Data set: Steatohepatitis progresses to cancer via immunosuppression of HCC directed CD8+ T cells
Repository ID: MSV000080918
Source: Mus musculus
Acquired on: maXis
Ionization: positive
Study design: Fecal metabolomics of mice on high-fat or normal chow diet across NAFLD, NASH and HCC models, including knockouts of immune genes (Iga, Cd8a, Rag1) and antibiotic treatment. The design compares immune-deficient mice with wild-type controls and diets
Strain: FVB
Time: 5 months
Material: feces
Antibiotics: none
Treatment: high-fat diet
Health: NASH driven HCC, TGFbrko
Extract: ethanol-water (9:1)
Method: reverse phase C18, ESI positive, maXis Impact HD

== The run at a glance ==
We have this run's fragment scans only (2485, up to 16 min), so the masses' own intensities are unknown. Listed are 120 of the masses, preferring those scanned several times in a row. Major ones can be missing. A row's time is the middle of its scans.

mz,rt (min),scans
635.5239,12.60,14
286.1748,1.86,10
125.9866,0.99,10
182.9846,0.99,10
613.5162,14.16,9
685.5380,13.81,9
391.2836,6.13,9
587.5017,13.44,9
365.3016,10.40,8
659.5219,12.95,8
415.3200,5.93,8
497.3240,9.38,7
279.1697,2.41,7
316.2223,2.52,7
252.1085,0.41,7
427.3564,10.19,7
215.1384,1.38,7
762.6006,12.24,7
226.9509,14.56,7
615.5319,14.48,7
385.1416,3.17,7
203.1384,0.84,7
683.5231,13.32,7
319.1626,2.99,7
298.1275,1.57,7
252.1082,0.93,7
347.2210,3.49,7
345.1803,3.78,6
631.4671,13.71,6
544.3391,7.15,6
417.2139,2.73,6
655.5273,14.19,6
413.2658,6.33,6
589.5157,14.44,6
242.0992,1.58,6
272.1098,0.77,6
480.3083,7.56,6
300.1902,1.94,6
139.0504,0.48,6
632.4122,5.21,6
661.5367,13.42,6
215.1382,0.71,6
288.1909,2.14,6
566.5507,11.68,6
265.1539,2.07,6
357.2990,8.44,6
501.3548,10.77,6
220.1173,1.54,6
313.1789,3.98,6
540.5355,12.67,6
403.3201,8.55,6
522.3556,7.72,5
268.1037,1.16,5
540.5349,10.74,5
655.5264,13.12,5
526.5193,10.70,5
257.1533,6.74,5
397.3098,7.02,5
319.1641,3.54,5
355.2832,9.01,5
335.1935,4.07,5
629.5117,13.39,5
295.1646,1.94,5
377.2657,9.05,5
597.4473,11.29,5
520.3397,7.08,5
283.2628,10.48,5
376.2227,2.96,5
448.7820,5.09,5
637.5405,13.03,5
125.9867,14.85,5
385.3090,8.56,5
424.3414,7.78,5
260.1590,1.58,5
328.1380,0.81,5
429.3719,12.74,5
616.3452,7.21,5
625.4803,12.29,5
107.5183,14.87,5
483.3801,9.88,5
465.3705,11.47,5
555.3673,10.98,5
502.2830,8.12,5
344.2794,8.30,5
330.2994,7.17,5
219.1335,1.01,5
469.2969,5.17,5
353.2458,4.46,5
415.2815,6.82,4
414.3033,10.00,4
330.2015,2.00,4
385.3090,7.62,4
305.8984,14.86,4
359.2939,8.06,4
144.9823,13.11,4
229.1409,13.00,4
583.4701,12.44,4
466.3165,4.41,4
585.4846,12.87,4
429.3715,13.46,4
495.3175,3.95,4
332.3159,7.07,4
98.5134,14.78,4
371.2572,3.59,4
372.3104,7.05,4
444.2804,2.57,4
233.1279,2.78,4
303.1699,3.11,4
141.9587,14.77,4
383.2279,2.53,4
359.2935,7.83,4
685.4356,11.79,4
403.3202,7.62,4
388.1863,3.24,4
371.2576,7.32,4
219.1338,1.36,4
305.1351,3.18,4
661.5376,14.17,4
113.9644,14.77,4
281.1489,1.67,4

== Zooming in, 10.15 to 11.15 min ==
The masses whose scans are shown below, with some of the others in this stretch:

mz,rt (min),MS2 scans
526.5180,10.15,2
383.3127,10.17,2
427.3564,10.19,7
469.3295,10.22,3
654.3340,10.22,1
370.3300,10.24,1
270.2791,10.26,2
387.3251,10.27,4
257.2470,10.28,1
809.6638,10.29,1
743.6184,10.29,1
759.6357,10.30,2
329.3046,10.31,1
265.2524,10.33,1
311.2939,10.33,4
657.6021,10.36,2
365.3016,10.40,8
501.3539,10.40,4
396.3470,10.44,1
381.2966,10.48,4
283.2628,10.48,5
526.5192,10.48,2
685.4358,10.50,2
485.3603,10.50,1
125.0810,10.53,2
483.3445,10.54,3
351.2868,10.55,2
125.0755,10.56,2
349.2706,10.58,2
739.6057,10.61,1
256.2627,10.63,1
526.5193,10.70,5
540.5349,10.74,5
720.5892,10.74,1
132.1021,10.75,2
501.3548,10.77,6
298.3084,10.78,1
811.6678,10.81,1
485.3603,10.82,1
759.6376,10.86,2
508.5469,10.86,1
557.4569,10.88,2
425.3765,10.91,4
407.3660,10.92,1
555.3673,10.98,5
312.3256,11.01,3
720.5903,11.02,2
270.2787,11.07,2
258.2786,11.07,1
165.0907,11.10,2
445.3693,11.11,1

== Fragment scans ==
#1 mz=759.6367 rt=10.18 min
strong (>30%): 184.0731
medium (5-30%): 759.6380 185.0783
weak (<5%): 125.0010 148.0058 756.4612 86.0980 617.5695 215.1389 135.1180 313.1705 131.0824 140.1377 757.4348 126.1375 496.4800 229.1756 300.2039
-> Lipid: SM 38:1;O2 (C43H87N2O6P, [M+H]+).
Annotated peaks:
  m/z 184.0731 C5H15NO4P+
  m/z 759.6380 C43H88N2O6P+ (precursor)

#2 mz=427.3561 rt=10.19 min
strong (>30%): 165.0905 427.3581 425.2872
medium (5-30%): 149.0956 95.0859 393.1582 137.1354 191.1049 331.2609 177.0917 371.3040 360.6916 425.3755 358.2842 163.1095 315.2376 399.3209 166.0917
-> Ion C29H47O2+, likely [M+H]+ of C29H46O2; structure open. Likely class: Prenol lipids.
Possible structures for C29H46O2 [M+H]+ (probability):
  CC(C)=CCCC(C)=CCCC(C)CCCC1(C)CCc2c(C)c(O)c(C)c(C)c2O1, p=0.21
  Cc1c(C)c2c(c(C)c1O)CCC(C)(CCCC(C)CC=CC(C)C=CCC(C)C)O2, p=0.11
  CC(C)=CCCC(C)CCCC(C)=CCCC1(C)CCc2c(C)c(O)c(C)c(C)c2O1 (in silico), p=0.03
  other, p=0.65
Annotated peaks:
  m/z 95.0859 C7H11+
  m/z 149.0956 C10H13O+
  m/z 165.0905 C10H13O2+
  m/z 177.0917 C11H13O2+
  m/z 427.3581 C29H47O2+ (precursor)

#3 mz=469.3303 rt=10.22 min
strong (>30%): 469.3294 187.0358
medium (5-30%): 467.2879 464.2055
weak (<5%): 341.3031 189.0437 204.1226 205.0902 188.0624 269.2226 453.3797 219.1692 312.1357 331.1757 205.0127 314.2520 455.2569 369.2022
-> Best ion formula, uncertain: C30H45O4+.

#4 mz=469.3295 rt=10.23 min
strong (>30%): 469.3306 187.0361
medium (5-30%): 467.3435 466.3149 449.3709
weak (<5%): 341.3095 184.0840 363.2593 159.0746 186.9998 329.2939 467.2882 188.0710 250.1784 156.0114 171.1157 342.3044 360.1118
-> Best ion formula, uncertain: C30H45O4+. This scan alone may not settle the call.

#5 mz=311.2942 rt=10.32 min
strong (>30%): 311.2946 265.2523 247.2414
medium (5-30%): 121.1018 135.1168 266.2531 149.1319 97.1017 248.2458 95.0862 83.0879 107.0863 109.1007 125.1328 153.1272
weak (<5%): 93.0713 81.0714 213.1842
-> Ion C20H39O2+, likely [M+H]+ of C20H38O2; structure open. Likely class: Fatty Acyls.
Annotated peaks:
  m/z 95.0862 C7H11+
  m/z 97.1017 C7H13+
  m/z 107.0863 C8H11+
  m/z 109.1007 C8H13+
  m/z 121.1018 C9H13+
  m/z 125.1328 C9H17+
  m/z 135.1168 C10H15+
  m/z 149.1319 C11H17+
  m/z 153.1272 C10H17O+
  m/z 213.1842 C13H25O2+
  m/z 247.2414 C18H31+
  m/z 265.2523 C18H33O+
  m/z 311.2946 C20H39O2+ (precursor)

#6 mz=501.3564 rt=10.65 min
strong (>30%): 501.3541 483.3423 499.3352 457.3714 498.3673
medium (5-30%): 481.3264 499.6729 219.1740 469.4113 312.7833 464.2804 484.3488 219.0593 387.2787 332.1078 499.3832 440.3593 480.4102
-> Formula: undetermined. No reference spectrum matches.

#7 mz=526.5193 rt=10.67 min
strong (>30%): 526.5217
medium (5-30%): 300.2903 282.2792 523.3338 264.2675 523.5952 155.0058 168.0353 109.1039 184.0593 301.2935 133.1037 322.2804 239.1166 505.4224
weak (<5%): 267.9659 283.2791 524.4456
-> Best ion formula, uncertain: C33H68NO3+.

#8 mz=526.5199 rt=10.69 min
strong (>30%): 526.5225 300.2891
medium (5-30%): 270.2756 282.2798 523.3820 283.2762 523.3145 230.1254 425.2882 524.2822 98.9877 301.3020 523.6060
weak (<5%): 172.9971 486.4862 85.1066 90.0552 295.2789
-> Best ion formula, uncertain: C33H68NO3+.

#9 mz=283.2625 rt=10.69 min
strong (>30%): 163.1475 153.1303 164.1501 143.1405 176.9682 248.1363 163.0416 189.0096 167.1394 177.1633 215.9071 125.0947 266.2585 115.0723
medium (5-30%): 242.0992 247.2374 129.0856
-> Composition C18H35O2+; not identified further. This scan alone may not settle the call. Much of the strong signal is not assigned to this ion.

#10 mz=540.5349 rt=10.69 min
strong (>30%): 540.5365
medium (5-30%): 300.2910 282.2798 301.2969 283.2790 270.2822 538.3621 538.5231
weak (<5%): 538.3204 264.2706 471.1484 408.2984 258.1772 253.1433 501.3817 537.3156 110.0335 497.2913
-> Best ion formula, uncertain: C34H70NO3+.

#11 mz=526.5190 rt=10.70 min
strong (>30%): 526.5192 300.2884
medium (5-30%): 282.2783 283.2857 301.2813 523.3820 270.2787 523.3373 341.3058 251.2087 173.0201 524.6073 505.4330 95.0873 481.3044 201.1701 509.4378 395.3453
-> Best ion formula, uncertain: C33H68NO3+.

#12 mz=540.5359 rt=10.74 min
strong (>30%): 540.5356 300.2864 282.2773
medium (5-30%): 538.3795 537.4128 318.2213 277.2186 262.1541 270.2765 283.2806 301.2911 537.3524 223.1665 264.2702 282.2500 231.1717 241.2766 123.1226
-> Composition C34H70NO3+; not identified further. This scan alone may not settle the call.

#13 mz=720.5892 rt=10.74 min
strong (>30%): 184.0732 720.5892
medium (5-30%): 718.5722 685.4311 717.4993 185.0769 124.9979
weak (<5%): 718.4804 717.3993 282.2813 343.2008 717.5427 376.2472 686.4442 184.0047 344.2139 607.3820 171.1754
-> Lipid: PC O-32:0 (C40H82NO7P, [M+H]+).
Annotated peaks:
  m/z 184.0732 C5H15NO4P+
  m/z 720.5892 C40H83NO7P+ (precursor)

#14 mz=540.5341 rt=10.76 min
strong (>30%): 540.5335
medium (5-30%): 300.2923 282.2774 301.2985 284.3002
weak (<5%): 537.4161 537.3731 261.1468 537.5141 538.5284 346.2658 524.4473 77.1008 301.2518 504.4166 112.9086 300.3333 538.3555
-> Best ion formula, uncertain: C34H70NO3+.

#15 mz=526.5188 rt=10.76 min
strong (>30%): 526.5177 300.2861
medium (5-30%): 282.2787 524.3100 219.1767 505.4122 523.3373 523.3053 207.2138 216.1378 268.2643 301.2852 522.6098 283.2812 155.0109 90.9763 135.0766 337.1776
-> Best ion formula, uncertain: C33H68NO3+. This scan alone may not settle the call.

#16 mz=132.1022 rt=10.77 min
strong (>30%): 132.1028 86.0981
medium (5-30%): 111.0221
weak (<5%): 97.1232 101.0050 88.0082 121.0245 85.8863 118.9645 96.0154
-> Best ion formula, uncertain: C6H14NO2+.

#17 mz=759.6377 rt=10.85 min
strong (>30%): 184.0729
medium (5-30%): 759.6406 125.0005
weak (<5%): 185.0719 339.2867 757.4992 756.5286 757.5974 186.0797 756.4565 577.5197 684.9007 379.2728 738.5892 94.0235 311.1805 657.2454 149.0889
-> [M+H]+ of SM 38:1;O2, C43H87N2O6P (rule-based lipid annotation).
Annotated peaks:
  m/z 125.0005 C2H6O4P+
  m/z 184.0729 C5H15NO4P+
  m/z 759.6406 C43H88N2O6P+ (precursor)

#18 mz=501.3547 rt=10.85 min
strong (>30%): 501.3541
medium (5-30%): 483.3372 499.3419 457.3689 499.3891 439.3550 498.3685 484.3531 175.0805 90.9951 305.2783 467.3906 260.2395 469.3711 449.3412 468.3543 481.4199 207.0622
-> Formula: undetermined. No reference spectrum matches.

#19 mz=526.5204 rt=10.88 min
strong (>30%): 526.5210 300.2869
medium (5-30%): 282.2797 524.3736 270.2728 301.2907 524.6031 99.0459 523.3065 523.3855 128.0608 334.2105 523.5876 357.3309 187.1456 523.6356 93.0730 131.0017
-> Best ion formula, uncertain: C33H68NO3+. This scan alone may not settle the call.

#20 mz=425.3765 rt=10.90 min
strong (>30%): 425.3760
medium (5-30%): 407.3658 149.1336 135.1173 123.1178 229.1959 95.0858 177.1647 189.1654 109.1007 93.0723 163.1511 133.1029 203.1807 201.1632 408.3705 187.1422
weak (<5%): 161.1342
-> Composition C30H49O+; not identified further.

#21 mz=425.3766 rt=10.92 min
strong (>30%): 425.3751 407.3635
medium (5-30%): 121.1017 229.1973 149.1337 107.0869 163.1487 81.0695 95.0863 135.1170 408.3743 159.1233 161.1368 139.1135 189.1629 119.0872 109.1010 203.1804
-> Low-mass fragments fit 163.1487 C12H19+, 135.1170 C10H15+, 121.1017 C9H13+, 109.1010 C8H13+, 95.0863 C7H11+, 81.0695 C6H9+. Formula: undetermined. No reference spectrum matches.

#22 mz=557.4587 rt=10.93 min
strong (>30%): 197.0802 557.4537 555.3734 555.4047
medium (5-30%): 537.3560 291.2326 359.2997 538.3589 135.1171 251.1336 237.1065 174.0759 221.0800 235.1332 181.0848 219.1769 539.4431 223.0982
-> Best ion formula, uncertain: C36H61O4+. This scan alone may not settle the call.

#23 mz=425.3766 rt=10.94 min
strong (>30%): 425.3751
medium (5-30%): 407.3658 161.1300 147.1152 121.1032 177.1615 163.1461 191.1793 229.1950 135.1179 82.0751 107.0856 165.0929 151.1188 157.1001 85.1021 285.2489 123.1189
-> Mass differences fit H2O to 407.3658. Low-mass fragments fit 107.0856 C8H11+. Formula: undetermined. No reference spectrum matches.

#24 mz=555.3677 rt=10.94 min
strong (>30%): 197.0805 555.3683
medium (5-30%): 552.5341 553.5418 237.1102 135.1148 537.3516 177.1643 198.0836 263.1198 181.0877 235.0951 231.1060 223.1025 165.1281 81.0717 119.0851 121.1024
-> Composition C34H51O6+; not identified further.

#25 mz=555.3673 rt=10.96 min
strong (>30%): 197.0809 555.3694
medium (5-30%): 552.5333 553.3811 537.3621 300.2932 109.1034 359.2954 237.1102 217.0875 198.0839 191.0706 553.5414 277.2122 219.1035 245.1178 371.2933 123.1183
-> Composition C34H51O6+; not identified further.
Annotated peaks:
  m/z 191.0706 C11H11O3+
  m/z 197.0809 C10H13O4+
  m/z 245.1178 C15H17O3+
  m/z 359.2954 C24H39O2+
  m/z 371.2933 C25H39O2+
  m/z 555.3694 C34H51O6+ (precursor)

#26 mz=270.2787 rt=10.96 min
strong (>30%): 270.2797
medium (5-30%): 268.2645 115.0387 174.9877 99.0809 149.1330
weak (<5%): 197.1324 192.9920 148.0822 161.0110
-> Best ion formula, uncertain: C17H36NO+.

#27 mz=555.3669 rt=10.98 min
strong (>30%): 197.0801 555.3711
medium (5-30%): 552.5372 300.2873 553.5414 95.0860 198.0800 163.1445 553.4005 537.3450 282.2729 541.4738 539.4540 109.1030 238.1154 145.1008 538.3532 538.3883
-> Best ion formula, uncertain: C34H51O6+. Likely class: Prenol lipids.
Annotated peaks:
  m/z 95.0860 C7H11+
  m/z 145.1008 C11H13+
  m/z 197.0801 C10H13O4+
  m/z 555.3711 C34H51O6+ (precursor)

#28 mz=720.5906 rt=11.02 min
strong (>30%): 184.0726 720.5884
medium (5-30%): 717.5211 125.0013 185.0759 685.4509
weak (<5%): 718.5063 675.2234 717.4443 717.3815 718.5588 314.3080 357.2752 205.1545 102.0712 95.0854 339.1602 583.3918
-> Lipid: PC O-32:0 (C40H82NO7P, [M+H]+).
Annotated peaks:
  m/z 184.0726 C5H15NO4P+
  m/z 720.5884 C40H83NO7P+ (precursor)

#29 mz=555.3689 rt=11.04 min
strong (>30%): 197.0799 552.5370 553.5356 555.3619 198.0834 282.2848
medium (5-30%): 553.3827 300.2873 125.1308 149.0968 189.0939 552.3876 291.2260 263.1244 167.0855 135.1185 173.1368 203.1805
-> Best ion formula, uncertain: C34H51O6+. This scan alone may not settle the call. Much of the strong signal is not assigned to this ion.

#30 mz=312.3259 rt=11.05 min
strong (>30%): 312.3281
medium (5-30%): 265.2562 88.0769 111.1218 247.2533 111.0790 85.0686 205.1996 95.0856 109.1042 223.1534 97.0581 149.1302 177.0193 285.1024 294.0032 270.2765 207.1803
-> Best ion formula, uncertain: C20H42NO+. This scan alone may not settle the call.

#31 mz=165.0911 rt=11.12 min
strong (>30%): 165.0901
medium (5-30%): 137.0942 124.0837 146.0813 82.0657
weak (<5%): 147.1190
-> Composition C10H13O2+; not identified further. This scan alone may not settle the call.

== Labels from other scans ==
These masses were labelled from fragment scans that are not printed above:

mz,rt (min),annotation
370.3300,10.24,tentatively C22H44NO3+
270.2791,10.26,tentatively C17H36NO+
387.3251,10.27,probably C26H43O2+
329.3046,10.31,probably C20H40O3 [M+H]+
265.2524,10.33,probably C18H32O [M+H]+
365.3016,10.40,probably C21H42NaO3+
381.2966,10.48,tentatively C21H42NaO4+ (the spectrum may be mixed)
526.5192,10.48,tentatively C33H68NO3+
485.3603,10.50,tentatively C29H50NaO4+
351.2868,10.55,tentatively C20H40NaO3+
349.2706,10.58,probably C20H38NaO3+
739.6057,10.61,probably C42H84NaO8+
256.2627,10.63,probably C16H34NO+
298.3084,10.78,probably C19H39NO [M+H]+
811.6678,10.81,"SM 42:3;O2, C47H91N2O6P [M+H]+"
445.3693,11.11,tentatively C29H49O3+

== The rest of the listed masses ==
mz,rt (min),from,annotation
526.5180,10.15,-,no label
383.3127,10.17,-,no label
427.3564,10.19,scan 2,probably C29H46O2 [M+H]+
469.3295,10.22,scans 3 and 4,tentatively C30H45O4+
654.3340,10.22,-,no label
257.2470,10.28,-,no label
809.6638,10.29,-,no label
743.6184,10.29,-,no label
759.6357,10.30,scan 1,"SM 38:1;O2, C43H87N2O6P [M+H]+"
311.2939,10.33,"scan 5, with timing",probably [M+H-H2O]+ of the molecule that gives 329.3046 (C20H40O3)
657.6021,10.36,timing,probably [2M+H]+ of the molecule that gives 329.3046 (C20H40O3)
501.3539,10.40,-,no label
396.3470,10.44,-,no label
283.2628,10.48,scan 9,probably C18H35O2+ (the spectrum may be mixed)
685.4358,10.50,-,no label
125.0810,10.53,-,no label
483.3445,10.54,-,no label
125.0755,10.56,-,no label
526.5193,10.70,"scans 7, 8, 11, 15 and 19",tentatively C33H68NO3+
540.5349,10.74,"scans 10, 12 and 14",tentatively C34H70NO3+
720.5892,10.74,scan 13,"PC O-32:0, C40H82NO7P [M+H]+"
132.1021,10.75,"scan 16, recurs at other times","tentatively C6H14NO2+ (perhaps background, or a peak's tail)"
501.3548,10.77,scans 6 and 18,no label
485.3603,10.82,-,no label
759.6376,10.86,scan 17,"SM 38:1;O2, C43H87N2O6P [M+H]+"
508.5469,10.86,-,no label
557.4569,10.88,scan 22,tentatively C36H61O4+
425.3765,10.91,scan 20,probably C30H49O+
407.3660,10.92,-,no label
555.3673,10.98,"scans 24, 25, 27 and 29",probably C34H51O6+
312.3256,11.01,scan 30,tentatively C20H42NO+
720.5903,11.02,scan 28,"PC O-32:0, C40H82NO7P [M+H]+"
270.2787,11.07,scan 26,tentatively C17H36NO+
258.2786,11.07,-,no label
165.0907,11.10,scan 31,probably C10H13O2+

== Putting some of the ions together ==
- At 10.31 min, 3 masses probably come from one molecule, C20H40O3: 329.3046 [M+H]+, 311.2939 [M+H-H2O]+ and 657.6021 [2M+H]+.